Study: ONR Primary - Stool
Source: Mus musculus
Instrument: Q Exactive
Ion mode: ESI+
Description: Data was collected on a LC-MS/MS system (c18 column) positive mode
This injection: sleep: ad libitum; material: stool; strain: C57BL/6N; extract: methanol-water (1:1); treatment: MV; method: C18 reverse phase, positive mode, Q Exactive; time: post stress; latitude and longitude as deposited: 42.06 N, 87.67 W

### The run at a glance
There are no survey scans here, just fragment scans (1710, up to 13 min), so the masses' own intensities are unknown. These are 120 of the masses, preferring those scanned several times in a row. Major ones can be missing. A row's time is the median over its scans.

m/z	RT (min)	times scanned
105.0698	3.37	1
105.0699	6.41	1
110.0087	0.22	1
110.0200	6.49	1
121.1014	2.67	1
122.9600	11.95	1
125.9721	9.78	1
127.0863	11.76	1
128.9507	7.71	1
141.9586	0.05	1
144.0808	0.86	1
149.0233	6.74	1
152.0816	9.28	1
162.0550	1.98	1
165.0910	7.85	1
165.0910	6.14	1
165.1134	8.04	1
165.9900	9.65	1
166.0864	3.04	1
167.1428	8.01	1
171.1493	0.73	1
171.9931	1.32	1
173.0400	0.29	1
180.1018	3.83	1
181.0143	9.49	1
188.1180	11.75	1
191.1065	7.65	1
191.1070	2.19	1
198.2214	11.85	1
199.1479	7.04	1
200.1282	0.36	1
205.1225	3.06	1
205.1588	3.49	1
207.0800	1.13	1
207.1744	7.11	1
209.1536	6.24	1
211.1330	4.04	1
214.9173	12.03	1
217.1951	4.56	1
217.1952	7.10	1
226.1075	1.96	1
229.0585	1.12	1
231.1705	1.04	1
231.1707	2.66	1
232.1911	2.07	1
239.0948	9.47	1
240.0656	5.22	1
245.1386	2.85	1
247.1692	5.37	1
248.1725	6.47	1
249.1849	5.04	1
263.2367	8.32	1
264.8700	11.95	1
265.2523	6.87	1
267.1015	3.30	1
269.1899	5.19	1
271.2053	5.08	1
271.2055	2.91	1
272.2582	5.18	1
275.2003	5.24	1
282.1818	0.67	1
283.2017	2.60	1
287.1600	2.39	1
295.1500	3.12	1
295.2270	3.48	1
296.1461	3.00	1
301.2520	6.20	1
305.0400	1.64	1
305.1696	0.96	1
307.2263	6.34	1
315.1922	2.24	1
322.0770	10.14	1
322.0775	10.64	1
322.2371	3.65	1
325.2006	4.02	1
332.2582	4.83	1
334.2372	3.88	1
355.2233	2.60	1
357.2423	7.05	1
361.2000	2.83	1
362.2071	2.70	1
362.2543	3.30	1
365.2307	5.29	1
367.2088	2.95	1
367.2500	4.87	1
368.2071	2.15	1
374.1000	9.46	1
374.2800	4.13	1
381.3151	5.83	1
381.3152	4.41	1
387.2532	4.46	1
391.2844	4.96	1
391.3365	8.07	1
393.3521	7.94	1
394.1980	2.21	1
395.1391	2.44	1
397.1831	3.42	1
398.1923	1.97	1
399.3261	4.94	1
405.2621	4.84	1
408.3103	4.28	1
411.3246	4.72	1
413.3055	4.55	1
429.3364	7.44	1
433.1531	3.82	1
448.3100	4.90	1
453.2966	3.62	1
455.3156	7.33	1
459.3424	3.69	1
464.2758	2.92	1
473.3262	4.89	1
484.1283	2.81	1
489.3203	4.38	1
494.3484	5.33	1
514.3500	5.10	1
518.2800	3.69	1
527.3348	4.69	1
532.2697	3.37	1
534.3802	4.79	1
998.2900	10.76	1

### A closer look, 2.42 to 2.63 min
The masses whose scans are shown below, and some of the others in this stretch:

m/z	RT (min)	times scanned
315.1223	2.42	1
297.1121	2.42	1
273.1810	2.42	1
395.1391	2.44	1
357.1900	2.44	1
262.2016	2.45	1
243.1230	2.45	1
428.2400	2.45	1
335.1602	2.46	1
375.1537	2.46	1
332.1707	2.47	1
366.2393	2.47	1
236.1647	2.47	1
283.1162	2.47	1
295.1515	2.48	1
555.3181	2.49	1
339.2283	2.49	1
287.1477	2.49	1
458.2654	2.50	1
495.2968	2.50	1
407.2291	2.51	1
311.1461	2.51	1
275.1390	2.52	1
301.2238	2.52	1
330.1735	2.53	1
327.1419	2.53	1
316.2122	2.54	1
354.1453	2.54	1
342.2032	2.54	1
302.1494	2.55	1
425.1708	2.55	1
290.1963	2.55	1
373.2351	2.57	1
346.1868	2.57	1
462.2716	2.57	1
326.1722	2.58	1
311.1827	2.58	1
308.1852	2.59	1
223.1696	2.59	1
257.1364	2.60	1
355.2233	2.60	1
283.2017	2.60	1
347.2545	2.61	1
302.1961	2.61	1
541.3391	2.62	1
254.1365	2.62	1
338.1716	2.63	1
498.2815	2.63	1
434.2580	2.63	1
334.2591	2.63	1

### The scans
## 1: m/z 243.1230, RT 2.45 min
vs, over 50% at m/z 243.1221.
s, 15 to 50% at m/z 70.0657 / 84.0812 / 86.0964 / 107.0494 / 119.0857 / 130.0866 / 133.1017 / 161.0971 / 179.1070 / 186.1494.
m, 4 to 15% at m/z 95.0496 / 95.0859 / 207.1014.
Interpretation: Precursor loses 2 H2O to 207.1014, CH2O2 + H2O to 179.1070. Small ions: 133.1017 C10H13+, 119.0857 C9H11+, 86.0964 C5H12N+, 84.0812 C5H10N+, 70.0657 C4H8N+. Commonly read as 86.0964 (leucine or isoleucine immonium), 84.0812 (lysine or pipecolate immonium), 70.0657 (proline immonium), though other structures fit.

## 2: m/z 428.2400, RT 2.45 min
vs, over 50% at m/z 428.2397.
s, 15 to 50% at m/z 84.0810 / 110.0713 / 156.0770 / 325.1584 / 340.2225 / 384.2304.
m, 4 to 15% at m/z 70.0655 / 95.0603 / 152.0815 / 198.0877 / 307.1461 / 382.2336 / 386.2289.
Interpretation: Precursor loses C2H2O to 386.2289, CH2O2 to 382.2336. Small ions: 156.0770 C6H10N3O2+, 152.0815 C7H10N3O+, 110.0713 C5H8N3+, 84.0810 C5H10N+, 70.0655 C4H8N+. Commonly read as 110.0713 (histidine immonium), 84.0810 (lysine or pipecolate immonium), 70.0655 (proline immonium), though other structures fit.

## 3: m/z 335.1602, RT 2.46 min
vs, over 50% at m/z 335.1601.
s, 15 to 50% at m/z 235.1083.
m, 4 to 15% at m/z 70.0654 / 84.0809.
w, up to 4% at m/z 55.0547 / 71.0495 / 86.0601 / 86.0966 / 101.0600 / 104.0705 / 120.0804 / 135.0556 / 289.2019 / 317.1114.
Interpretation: Ion formula probably C17H23N2O5+. This scan alone may not settle the call. Confidence 0.83.

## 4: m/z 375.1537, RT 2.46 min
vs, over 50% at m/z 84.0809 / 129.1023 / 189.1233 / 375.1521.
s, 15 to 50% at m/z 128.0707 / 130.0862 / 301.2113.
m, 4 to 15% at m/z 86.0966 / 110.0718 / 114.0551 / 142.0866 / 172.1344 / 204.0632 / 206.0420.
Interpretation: Small ions: 130.0862 C6H12NO2+, 129.1023 C6H13N2O+, 128.0707 C6H10NO2+, 86.0966 C5H12N+, 84.0809 C5H10N+. Commonly read as 84.0809 (lysine or pipecolate immonium), though other structures fit.

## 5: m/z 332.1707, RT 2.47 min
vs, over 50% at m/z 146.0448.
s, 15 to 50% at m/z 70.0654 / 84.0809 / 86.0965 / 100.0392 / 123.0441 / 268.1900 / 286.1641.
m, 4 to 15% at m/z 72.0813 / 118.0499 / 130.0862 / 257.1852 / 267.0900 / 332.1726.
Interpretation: Ion C15H26NO7+, likely [M+H]+ of C15H25NO7; structure open. Confidence 0.85. Likely class: Carboxylic acids and derivatives.

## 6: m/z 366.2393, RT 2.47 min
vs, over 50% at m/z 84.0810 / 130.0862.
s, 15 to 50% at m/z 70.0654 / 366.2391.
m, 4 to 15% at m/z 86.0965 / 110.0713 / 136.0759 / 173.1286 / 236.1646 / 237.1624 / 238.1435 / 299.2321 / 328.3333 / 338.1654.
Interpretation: Ranked ion formulas (unconfirmed): C19H32N3O4+, score 0.29. Small ions: 173.1286 C8H17N2O2+, 130.0862 C6H12NO2+, 110.0713 C5H8N3+, 84.0810 C5H10N+, 70.0654 C4H8N+. Commonly read as 84.0810 (lysine or pipecolate immonium), 70.0654 (proline immonium), though other structures fit.

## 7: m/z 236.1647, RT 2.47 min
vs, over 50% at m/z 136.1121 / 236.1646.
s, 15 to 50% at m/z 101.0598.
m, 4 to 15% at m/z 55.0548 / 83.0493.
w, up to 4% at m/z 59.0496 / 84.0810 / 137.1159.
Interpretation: Composition C14H22NO2+; not identified further. Confidence 1.00.

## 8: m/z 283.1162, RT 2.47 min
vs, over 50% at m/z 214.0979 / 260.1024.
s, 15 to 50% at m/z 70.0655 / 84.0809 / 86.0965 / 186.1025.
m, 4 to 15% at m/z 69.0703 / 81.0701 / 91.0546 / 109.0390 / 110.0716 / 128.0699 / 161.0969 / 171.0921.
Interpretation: Small ions: 171.0921 C11H11N2+, 86.0965 C5H12N+, 84.0809 C5H10N+, 81.0701 C6H9+, 70.0655 C4H8N+. Commonly read as 86.0965 (leucine or isoleucine immonium), 84.0809 (lysine or pipecolate immonium), 70.0655 (proline immonium), though other structures fit.

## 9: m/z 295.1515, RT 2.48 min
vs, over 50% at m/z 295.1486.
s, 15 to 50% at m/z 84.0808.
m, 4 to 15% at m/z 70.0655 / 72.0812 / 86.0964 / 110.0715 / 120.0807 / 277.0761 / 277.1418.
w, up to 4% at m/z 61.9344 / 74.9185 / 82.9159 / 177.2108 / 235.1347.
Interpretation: Ranked ion formulas (unconfirmed): C12H19N6O3+, score 0.79. If right, neutral C12H18N6O3, [M+H]+. Precursor loses H2O to 277.1418. Small ions: 110.0715 C5H8N3+, 86.0964 C5H12N+, 84.0808 C5H10N+, 72.0812 C4H10N+, 70.0655 C4H8N+. Commonly read as 86.0964 (leucine or isoleucine immonium), 84.0808 (lysine or pipecolate immonium), 70.0655 (proline immonium), though other structures fit.

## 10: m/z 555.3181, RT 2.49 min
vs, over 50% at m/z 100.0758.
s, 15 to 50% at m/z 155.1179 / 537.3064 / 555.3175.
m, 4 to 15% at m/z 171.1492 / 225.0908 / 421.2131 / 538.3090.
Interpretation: Ion formula probably C30H43N4O6+. This scan alone may not settle the call. Confidence 0.69.

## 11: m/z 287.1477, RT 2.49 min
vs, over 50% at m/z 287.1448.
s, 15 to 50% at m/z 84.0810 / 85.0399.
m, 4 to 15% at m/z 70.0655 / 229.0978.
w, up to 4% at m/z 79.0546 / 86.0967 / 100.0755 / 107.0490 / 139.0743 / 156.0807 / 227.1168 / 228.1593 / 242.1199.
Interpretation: Small ions: 107.0490 C7H7O+, 86.0967 C5H12N+, 85.0399 C3H5N2O+, 84.0810 C5H10N+, 70.0655 C4H8N+. Commonly read as 84.0810 (lysine or pipecolate immonium), 70.0655 (proline immonium), though other structures fit.

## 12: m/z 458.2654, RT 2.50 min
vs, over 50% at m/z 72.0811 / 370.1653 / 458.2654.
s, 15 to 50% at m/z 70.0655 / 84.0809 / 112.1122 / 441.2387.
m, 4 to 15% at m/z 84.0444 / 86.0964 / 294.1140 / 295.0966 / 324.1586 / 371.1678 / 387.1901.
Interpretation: Ion C25H36N3O5+, likely [M+H]+ of C25H35N3O5; structure open. This scan alone may not settle the call. Confidence 0.76.

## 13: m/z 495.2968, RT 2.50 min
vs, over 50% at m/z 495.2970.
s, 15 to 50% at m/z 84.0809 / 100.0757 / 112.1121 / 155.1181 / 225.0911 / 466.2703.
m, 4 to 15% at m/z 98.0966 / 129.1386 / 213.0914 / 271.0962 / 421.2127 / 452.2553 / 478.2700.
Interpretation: Ion C28H39N4O4+, likely [M+H]+ of C28H38N4O4; structure open. Confidence 0.99. Likely class: Macrolactams.
Structure candidates for C28H38N4O4 [M+H]+, most likely first: O=C1CC2NCCCNCCCCN(CCCN1)C(=O)CCc1ccc(O)c(c1)Oc1ccc2cc1 (in silico) 18%; other 82%

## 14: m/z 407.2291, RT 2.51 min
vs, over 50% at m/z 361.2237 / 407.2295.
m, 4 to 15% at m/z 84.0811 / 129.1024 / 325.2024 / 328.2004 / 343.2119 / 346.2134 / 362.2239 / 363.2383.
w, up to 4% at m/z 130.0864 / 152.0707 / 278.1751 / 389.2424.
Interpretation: Ranked ion formulas (unconfirmed): C20H31N4O5+, score 0.42. Precursor loses CH2O2 to 361.2237. Small ions: 152.0707 C8H10NO2+, 130.0864 C6H12NO2+, 129.1024 C6H13N2O+, 84.0811 C5H10N+. Commonly read as 84.0811 (lysine or pipecolate immonium), though other structures fit.

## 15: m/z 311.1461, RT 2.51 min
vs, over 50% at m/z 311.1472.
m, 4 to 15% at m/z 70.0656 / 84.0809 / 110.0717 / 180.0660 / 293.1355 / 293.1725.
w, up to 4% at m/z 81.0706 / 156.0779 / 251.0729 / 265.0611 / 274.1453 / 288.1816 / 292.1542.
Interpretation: [2M+H]+ of C6H9N3O2, probably histidine, NC(Cc1c[nH]cn1)C(=O)O. This ion alone may not settle the call. Confidence 0.74.

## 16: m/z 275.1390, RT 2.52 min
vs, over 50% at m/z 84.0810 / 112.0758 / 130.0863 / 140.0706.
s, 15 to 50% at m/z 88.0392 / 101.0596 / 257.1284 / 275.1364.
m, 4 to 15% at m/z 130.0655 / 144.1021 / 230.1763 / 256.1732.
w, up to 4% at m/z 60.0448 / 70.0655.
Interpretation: Ion C15H19N2O3+, likely [M+H]+ of C15H18N2O3; structure open. Confidence 0.95.
Structure candidates for C15H18N2O3 [M+H]+, most likely first: O=C(O)CCCCNCC(=O)c1c[nH]c2ccccc12 (in silico) 10%; other 90%

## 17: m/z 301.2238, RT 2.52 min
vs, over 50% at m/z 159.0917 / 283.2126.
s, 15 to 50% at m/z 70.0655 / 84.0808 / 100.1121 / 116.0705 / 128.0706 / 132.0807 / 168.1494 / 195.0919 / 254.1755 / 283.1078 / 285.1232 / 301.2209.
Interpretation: Ranked ion formulas (unconfirmed): C14H29N4O3+, score 0.74. If right, neutral C14H28N4O3, [M+H]+. Precursor loses H2O to 283.2126. Small ions: 168.1494 C9H18N3+, 116.0705 C5H10NO2+, 100.1121 C6H14N+, 84.0808 C5H10N+, 70.0655 C4H8N+. Commonly read as 84.0808 (lysine or pipecolate immonium), 70.0655 (proline immonium), though other structures fit.

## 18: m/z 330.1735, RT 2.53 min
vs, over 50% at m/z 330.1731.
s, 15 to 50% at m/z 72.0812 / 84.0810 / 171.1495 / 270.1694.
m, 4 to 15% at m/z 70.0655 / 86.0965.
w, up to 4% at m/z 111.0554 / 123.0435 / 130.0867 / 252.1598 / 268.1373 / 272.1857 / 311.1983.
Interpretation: Small ions: 111.0554 C5H7N2O+, 86.0965 C5H12N+, 84.0810 C5H10N+, 72.0812 C4H10N+, 70.0655 C4H8N+. Commonly read as 86.0965 (leucine or isoleucine immonium), 84.0810 (lysine or pipecolate immonium), 70.0655 (proline immonium), though other structures fit.

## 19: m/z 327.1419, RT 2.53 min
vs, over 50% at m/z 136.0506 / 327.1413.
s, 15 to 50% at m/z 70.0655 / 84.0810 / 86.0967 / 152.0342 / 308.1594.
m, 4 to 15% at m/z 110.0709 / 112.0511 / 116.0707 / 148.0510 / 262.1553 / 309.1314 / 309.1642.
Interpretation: Small ions: 116.0707 C5H10NO2+, 110.0709 C5H8N3+, 86.0967 C5H12N+, 84.0810 C5H10N+, 70.0655 C4H8N+. Commonly read as 86.0967 (leucine or isoleucine immonium), 84.0810 (lysine or pipecolate immonium), 70.0655 (proline immonium), though other structures fit.

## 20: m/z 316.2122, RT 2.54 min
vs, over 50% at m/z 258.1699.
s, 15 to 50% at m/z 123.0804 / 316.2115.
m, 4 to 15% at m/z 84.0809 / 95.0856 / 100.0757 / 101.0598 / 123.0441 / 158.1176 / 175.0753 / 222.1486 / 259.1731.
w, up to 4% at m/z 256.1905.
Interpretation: Ion formula probably C16H30NO5+. Confidence 0.66.

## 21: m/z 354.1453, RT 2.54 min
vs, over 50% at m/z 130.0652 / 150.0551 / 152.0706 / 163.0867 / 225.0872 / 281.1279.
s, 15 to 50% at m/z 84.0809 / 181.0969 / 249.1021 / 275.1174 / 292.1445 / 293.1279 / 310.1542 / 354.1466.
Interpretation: Ion C19H20N3O4+, likely [M+H]+ of C19H19N3O4; structure open. Confidence 0.87.
Structure candidates for C19H19N3O4 [M+H]+, most likely first: Cc1ncc(CO)c(C2NC(C(=O)O)Cc3c2[nH]c2ccccc32)c1O 46%; Cc1ncc(CO)c(C=NC(Cc2c[nH]c3ccccc23)C(=O)O)c1O 9%; O=C(O)C1=CC(=CC=NC(Cc2c[nH]c3ccccc23)C(=O)O)CCN1 3%; other 42%

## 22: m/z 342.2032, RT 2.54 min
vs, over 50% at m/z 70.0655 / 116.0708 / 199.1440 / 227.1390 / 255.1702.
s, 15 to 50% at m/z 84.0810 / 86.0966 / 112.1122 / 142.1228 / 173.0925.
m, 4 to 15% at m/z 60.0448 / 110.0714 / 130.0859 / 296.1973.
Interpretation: Ion C16H28N3O5+, likely [M+H]+ of C16H27N3O5; structure open. This scan alone may not settle the call. Confidence 0.87.

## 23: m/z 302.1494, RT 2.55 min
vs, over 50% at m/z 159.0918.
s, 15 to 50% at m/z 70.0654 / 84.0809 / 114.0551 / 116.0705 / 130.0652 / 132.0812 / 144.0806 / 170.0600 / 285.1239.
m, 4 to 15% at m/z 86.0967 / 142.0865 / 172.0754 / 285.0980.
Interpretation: trp-pro, NC(Cc1c[nH]c2ccccc12)C(=O)N1CCCC1C(=O)O or a close isomer (C16H19N3O3, [M+H]+). Confidence 0.91. Likely class: Carboxylic acids and derivatives.

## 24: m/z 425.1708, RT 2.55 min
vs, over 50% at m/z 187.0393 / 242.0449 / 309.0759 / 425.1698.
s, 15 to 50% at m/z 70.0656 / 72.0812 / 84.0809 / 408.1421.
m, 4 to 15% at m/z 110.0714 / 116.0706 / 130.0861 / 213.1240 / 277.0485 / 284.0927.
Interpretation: Ion C23H25N2O6+, likely [M+H]+ of C23H24N2O6; structure open. Confidence 0.85.

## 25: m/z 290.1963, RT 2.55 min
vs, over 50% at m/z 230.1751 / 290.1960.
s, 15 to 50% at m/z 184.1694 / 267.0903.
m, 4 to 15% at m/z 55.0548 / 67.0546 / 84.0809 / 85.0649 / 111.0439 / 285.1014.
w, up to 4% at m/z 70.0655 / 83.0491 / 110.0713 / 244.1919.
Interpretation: Ion C14H28NO5+, likely [M+H]+ of C14H27NO5; structure open. Confidence 0.77.

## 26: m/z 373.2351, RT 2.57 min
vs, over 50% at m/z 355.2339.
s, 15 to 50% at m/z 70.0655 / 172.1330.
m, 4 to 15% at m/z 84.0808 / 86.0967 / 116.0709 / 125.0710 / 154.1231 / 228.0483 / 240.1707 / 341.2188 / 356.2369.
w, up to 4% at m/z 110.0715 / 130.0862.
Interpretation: Small ions: 154.1231 C9H16NO+, 116.0709 C5H10NO2+, 86.0967 C5H12N+, 84.0808 C5H10N+, 70.0655 C4H8N+. Commonly read as 70.0655 (proline immonium), though other structures fit.

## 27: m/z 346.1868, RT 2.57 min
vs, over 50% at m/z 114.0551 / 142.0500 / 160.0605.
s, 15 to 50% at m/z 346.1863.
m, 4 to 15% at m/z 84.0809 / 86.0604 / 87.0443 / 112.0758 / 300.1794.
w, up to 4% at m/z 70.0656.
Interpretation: Small ions: 160.0605 C6H10NO4+, 142.0500 C6H8NO3+, 114.0551 C5H8NO2+, 112.0758 C6H10NO+, 87.0443 C4H7O2+.

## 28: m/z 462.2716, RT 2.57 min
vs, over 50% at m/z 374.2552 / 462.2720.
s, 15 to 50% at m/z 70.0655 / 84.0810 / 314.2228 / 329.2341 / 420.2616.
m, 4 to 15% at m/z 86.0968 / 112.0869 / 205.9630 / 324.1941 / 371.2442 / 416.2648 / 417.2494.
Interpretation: Ion formula probably C23H36N5O5+. This scan alone may not settle the call. Confidence 0.78.

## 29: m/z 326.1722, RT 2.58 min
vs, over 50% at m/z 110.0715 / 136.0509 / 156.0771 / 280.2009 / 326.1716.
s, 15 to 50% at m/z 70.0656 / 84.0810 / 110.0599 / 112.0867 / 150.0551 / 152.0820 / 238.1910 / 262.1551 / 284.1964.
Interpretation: Ion C15H24N3O5+, likely [M+H]+ of C15H23N3O5; structure open. Confidence 0.76.
Structure candidates for C15H23N3O5 [M+H]+, most likely first: O=C(O)CCCCCCCC(=O)NC(Cc1cnc[nH]1)C(=O)O (in silico) 12%; other 88%

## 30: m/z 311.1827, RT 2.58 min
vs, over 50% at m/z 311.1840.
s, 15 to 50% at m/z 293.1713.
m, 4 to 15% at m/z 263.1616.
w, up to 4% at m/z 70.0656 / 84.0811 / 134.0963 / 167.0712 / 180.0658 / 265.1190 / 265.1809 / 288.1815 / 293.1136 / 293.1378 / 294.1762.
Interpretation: Precursor loses H2O to 293.1713. Small ions: 134.0963 C9H12N+, 84.0811 C5H10N+, 70.0656 C4H8N+.

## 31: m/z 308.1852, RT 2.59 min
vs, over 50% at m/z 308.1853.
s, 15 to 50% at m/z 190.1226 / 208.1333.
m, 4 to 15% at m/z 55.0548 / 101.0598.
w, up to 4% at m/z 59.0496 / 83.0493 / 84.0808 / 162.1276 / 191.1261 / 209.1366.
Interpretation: Ion formula probably C17H26NO4+. Confidence 0.77.

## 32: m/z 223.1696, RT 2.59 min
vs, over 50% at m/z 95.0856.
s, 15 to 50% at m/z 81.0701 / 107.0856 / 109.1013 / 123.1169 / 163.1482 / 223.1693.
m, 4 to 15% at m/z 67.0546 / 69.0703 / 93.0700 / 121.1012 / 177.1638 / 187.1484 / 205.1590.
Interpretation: Composition C14H23O2+; not identified further. Confidence 1.00.

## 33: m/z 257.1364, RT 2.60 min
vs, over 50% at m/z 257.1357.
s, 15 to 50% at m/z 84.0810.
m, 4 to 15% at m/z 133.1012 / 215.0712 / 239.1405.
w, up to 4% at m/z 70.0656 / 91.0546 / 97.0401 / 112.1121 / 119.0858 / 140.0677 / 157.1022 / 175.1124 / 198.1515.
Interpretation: Ion C16H18NO2+, likely [M]+ of C16H18NO2; structure open. What was isolated is the M+1 isotope of that ion. Confidence 0.74.

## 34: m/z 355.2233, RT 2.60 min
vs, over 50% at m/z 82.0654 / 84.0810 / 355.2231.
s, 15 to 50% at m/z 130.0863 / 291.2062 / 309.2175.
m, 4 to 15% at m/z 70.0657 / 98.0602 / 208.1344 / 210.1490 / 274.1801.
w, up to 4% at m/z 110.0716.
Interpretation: Ion formula probably C18H31N2O5+. This scan alone may not settle the call. Confidence 0.75.

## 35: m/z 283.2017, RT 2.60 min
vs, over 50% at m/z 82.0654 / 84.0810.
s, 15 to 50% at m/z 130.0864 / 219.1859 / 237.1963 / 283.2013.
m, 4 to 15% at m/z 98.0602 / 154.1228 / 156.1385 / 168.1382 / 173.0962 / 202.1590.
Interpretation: Composition C15H27N2O3+; not identified further. Confidence 0.96. Likely class: Carboxylic acids and derivatives.

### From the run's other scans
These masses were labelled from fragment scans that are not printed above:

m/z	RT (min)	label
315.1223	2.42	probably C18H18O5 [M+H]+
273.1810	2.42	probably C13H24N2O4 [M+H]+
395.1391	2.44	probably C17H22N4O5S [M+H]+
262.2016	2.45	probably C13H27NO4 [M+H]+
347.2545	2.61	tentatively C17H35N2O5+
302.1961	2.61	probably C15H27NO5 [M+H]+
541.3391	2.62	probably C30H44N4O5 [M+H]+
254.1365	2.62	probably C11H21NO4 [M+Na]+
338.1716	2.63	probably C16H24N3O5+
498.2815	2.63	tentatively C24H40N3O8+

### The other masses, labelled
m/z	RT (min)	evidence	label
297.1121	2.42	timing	probably [M+H-H2O]+ of the molecule that gives 315.1223 (C18H18O5)
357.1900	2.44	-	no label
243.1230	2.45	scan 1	no label
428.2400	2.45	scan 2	no label
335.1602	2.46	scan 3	tentatively C17H23N2O5+
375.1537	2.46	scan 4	no label
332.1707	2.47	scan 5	probably C15H25NO7 [M+H]+
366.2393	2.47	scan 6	no label
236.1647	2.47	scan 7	C14H22NO2+
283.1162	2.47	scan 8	no label
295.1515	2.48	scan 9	no label
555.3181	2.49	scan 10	tentatively C30H43N4O6+
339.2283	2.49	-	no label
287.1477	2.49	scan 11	no label
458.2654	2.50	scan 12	probably C25H35N3O5 [M+H]+
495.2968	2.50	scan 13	probably C28H38N4O4 [M+H]+
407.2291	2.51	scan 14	no label
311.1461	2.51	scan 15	likely histidine, C6H9N3O2 [2M+H]+
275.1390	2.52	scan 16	probably C15H18N2O3 [M+H]+
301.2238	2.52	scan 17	no label
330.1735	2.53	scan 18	no label
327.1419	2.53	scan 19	no label
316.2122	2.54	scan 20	tentatively C16H30NO5+
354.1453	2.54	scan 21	probably C19H19N3O4 [M+H]+
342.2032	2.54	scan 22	probably C16H27N3O5 [M+H]+
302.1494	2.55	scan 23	trp-pro or an isomer, C16H19N3O3 [M+H]+
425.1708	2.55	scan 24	probably C23H24N2O6 [M+H]+
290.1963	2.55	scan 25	probably C14H27NO5 [M+H]+
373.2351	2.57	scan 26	no label
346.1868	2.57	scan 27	no label
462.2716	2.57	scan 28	tentatively C23H36N5O5+
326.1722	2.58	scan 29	probably C15H23N3O5 [M+H]+
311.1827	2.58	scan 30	no label
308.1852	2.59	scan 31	tentatively C17H26NO4+
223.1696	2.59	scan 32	C14H23O2+
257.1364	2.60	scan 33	perhaps an isotope peak of C16H18NO2+
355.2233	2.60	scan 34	tentatively C18H31N2O5+
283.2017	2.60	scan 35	C15H27N2O3+
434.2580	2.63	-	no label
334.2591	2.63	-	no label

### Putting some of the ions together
- At 2.42 min, 2 masses probably come from one molecule, C18H18O5: 315.1223 [M+H]+ and 297.1121 [M+H-H2O]+.